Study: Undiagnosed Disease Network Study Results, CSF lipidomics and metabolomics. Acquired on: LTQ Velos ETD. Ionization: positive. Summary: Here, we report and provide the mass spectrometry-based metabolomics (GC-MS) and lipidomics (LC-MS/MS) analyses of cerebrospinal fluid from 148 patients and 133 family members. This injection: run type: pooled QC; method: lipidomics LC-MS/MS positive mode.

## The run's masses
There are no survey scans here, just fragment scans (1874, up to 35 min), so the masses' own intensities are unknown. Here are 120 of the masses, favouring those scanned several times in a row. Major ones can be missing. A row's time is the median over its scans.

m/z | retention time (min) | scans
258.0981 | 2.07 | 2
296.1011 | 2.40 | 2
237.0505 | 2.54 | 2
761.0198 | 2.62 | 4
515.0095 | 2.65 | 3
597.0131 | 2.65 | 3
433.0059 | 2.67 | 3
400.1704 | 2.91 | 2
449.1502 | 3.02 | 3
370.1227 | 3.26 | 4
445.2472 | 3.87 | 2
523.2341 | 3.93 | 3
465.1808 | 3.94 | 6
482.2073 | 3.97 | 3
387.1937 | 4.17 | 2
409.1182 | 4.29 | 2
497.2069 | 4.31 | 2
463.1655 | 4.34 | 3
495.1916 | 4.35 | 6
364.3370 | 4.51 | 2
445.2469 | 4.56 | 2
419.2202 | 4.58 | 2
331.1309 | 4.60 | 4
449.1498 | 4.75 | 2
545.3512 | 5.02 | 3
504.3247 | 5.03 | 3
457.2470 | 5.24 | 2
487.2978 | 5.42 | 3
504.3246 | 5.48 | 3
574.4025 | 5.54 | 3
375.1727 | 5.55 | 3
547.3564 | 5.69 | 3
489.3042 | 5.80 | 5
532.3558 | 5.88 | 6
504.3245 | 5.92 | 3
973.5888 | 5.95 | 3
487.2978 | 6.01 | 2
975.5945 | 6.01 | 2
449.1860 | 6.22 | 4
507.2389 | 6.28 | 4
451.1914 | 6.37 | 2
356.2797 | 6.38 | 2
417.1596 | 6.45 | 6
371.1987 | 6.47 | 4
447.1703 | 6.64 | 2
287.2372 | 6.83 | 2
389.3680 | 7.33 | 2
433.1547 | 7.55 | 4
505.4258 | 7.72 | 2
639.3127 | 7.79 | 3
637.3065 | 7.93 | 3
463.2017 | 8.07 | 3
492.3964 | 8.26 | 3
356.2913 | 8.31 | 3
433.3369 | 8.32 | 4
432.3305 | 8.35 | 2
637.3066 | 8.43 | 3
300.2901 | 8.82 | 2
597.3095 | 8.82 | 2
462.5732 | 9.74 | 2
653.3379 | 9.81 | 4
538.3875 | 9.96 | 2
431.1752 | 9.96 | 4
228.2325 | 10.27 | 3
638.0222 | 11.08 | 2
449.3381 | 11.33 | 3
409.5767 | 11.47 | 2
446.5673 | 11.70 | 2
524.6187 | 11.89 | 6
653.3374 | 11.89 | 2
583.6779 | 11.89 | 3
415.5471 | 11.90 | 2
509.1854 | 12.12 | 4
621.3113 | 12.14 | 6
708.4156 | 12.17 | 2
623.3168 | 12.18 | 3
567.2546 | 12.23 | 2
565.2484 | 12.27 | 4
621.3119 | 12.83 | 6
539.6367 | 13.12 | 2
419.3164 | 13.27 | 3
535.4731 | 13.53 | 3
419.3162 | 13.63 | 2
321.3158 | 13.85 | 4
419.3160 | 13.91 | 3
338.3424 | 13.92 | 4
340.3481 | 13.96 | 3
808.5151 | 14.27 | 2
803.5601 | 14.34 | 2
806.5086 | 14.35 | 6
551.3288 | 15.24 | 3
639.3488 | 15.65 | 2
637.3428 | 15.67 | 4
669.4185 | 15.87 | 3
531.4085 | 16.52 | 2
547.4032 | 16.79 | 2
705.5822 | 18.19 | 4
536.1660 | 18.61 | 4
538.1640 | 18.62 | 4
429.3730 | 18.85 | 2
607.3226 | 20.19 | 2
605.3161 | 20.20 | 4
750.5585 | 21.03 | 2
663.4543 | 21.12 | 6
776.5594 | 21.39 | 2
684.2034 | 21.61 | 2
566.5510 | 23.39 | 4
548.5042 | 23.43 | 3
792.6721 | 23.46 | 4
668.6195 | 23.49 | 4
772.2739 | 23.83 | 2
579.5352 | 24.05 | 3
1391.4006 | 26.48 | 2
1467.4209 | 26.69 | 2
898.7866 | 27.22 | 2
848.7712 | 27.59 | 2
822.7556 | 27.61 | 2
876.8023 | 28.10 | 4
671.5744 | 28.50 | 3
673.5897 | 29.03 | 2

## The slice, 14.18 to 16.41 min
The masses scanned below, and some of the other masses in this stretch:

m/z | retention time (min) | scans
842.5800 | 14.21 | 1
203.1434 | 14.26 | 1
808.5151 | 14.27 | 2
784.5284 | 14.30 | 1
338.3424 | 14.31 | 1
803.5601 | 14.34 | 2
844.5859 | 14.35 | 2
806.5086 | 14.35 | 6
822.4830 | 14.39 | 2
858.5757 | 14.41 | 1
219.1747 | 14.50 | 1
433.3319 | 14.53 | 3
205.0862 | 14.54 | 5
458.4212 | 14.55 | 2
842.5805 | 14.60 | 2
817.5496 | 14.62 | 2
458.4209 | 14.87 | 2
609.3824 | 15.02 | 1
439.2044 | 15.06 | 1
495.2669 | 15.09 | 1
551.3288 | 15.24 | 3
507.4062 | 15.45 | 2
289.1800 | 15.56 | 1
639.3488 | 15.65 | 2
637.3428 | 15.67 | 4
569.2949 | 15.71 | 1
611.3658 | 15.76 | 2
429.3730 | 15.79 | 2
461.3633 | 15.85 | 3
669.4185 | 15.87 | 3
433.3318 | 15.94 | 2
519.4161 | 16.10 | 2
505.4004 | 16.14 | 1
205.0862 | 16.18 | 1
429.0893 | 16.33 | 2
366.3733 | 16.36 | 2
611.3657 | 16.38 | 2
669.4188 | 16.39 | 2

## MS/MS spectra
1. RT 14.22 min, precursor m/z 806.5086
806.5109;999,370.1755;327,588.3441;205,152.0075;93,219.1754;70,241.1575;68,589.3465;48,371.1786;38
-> [M+Na]+ of C48H69N3O6; a weak lead is CC(C)Cc1cc(Cn2c(=O)n(Cc3cc(CC(C)C)c(O)c(C(C)(C)C)c3)c(=O)n(Cc3cc(CC(C)C)c(O)c(C(C)(C)C)c3)c2=O)cc(C(C)(C)C)c1O or something close to it. Confidence 0.50. Likely class: Benzene and substituted derivatives.
Annotated peaks:
m/z 152.0075 C3H3N3NaO3+
m/z 219.1754 C15H23O+
m/z 241.1575 C15H22NaO+
m/z 370.1755 C18H25N3NaO4+
m/z 806.5109 C48H69N3NaO6+ precursor

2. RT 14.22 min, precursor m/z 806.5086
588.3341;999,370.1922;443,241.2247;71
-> Ion C48H69N3NaO6+, likely [M+Na]+ of C48H69N3O6; structure open. Confidence 0.75. Likely class: Benzene and substituted derivatives. A better scan would help confirm this.
Annotated peaks:
m/z 370.1922 C24H24N3O+
m/z 588.3341 C36H46NO6+

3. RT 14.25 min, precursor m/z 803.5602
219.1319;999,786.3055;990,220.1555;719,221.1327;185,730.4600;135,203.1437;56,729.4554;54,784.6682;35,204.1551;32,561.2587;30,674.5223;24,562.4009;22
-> Ion formula probably C48H73N4O6+. What was isolated is the M+2 isotope of that ion.

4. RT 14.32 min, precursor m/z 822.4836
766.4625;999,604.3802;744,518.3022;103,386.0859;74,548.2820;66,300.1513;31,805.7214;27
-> Elutes with scan 1, and the two masses fit one molecule, C48H69N3O6, as [M+Na]+ there and [M+K]+ here. That would make the ion C48H69KN3O6+.

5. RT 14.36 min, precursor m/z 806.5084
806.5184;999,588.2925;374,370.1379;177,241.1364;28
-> Ion formula probably C48H69N3NaO6+. A better scan would help confirm this.

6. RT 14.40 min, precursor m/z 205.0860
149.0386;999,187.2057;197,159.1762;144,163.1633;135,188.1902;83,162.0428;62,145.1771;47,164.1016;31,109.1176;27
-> Ion C12H13O3+, likely [M+H]+ of C12H12O3; structure open.

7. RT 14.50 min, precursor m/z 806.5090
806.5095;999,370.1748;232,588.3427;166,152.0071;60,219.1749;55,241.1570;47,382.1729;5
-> [M+Na]+ of C48H69N3O6; a weak lead is CC(C)Cc1cc(Cn2c(=O)n(Cc3cc(CC(C)C)c(O)c(C(C)(C)C)c3)c(=O)n(Cc3cc(CC(C)C)c(O)c(C(C)(C)C)c3)c2=O)cc(C(C)(C)C)c1O or something close to it. Confidence 0.51. Likely class: Benzene and substituted derivatives.
Annotated peaks:
m/z 152.0071 C3H3N3NaO3+
m/z 219.1749 C15H23O+
m/z 241.1570 C15H22NaO+
m/z 370.1748 C18H25N3NaO4+
m/z 806.5095 C48H69N3NaO6+ precursor

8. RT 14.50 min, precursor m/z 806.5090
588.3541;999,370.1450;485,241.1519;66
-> Ion C48H69N3NaO6+, likely [M+Na]+ of C48H69N3O6; structure open. Confidence 0.75. Likely class: Benzene and substituted derivatives. A better scan would help confirm this.
Annotated peaks:
m/z 241.1519 C10H22N2NaO3+
m/z 370.1450 C24H20NO3+
m/z 588.3541 C34H49N2NaO5+•

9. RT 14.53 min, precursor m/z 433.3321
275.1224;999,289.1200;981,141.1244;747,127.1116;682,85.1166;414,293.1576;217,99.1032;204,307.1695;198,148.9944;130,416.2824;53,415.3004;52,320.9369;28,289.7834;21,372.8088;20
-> Ion formula probably C27H45O4+. A better scan would help confirm this. Much of the strong signal is not assigned to this ion.

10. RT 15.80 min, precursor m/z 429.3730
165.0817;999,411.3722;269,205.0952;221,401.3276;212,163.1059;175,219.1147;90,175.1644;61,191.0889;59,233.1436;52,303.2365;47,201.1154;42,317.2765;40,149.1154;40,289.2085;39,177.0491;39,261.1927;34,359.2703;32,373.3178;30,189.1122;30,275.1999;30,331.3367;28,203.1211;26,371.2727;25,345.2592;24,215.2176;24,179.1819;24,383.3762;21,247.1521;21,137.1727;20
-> The ion is C29H49O2+. A better scan would help confirm this. Much of the strong signal is not assigned to this ion.

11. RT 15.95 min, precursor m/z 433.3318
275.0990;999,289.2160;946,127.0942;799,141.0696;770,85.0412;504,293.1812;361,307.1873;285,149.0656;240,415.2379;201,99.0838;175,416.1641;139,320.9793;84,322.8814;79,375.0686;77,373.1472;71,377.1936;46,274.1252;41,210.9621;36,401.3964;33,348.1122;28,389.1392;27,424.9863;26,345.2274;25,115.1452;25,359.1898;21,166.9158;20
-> Ion formula probably C27H45O4+. Much of the strong signal is not assigned to this ion.

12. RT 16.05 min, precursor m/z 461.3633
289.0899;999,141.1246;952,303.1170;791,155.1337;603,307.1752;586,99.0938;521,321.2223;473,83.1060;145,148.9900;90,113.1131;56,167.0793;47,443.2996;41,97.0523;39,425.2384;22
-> The ion is C29H49O4+. A better scan would help confirm this. Much of the strong signal is not assigned to this ion.

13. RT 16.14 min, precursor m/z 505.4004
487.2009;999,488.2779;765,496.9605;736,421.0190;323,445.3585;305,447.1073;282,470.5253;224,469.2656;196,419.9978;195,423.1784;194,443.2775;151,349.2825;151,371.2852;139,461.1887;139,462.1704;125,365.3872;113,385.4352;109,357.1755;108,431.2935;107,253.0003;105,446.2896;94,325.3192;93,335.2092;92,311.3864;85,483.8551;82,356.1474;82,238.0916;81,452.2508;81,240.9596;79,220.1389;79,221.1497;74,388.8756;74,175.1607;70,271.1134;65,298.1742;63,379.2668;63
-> Ion formula probably C30H53N2O4+. A better scan would help confirm this. Much of the strong signal is not assigned to this ion.

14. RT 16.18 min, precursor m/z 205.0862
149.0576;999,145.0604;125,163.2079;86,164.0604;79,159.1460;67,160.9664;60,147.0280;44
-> The ion is C12H13O3+. A better scan would help confirm this. Much of the strong signal is not assigned to this ion.

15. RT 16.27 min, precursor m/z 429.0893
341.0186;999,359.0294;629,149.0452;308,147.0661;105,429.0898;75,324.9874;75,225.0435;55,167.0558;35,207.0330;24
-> Likely siloxane background ion. Confidence 0.95.

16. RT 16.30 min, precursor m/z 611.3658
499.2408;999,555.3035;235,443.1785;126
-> Ion formula probably C40H52O3P+. Confidence 0.66. Likely class: Benzene and substituted derivatives.
Structure candidates for C40H51O3P [M+H]+, most likely first:
CC(C)(C)c1ccc(OP(Oc2ccc(-c3ccccc3)cc2)Oc2ccc(C(C)(C)C)cc2C(C)(C)C)c(C(C)(C)C)c1 (in silico), p=10%
none of these, p=90%
Annotated peaks:
m/z 443.1785 C28H28O3P+
m/z 499.2408 C32H36O3P+
m/z 555.3035 C36H44O3P+ (C4H8 lost)

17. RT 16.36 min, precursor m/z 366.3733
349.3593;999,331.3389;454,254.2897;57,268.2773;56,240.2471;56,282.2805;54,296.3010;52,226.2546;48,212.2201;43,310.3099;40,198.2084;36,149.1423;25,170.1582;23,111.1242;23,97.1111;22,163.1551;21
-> The ion is C24H48NO+. A better scan would help confirm this. Much of the strong signal is not assigned to this ion.

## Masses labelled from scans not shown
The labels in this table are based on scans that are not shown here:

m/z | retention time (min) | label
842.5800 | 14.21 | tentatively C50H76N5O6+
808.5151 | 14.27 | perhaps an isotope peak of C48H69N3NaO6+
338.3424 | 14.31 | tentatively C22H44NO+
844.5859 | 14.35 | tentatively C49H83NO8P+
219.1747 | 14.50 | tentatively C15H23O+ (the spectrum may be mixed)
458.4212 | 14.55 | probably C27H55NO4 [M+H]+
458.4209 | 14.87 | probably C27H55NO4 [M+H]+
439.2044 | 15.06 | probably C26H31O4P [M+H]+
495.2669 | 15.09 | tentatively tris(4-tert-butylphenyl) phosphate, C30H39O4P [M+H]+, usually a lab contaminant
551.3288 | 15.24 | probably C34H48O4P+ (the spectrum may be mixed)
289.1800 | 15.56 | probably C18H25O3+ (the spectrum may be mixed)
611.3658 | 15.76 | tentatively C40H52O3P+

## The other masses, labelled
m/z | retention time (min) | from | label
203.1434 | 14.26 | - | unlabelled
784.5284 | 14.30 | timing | probably [M+H]+ of the molecule that gives 806.5086 (C48H69N3O6), usually a lab contaminant
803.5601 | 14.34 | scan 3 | perhaps an isotope peak of C48H73N4O6+
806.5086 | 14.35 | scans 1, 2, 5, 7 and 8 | tentatively CC(C)Cc1cc(Cn2c(=O)n(Cc3cc(CC(C)C)c(O)c(C(C)(C)C)c3)c(=O)n(Cc3cc(CC(C)C)c(O)c(C(C)(C)C)c3)c2=O)cc(C(C)(C)C)c1O or an isomer, C48H69N3O6 [M+Na]+, usually a lab contaminant
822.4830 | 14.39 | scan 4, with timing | probably [M+K]+ of the molecule that gives 806.5086 (C48H69N3O6), usually a lab contaminant
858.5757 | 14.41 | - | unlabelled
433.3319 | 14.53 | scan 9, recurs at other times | tentatively C27H45O4+ (the spectrum may be mixed) (perhaps background, or a peak's tail)
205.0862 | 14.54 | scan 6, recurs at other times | probably C12H12O3 [M+H]+ (perhaps background, or a peak's tail)
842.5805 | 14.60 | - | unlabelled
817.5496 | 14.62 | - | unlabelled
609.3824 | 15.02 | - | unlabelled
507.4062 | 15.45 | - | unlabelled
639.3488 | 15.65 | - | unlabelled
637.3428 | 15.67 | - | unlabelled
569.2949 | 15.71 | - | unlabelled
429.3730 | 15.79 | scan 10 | probably C29H49O2+ (the spectrum may be mixed)
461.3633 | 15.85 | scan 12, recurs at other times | probably C29H49O4+ (the spectrum may be mixed) (perhaps background, or a peak's tail)
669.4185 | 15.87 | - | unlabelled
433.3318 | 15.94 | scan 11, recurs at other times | tentatively C27H45O4+ (the spectrum may be mixed) (perhaps background, or a peak's tail)
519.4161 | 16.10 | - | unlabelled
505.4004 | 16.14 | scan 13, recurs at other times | tentatively C30H53N2O4+ (the spectrum may be mixed) (perhaps background, or a peak's tail)
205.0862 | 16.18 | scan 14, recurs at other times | probably C12H13O3+ (the spectrum may be mixed) (perhaps background, or a peak's tail)
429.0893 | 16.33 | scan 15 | probably a siloxane background ion
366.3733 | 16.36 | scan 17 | probably C24H48NO+ (the spectrum may be mixed)
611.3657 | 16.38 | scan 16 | tentatively C40H52O3P+
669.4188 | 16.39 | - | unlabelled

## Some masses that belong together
- At 14.35 min, 3 masses probably come from one molecule, tentatively CC(C)Cc1cc(Cn2c(=O)n(Cc3cc(CC(C)C)c(O)c(C(C)(C)C)c3)c(=O)n(Cc3cc(CC(C)C)c(O)c(C(C)(C)C)c3)c2=O)cc(C(C)(C)C)c1O or an isomer (C48H69N3O6), usually a lab contaminant: 806.5086 [M+Na]+, 784.5284 [M+H]+ and 822.4830 [M+K]+.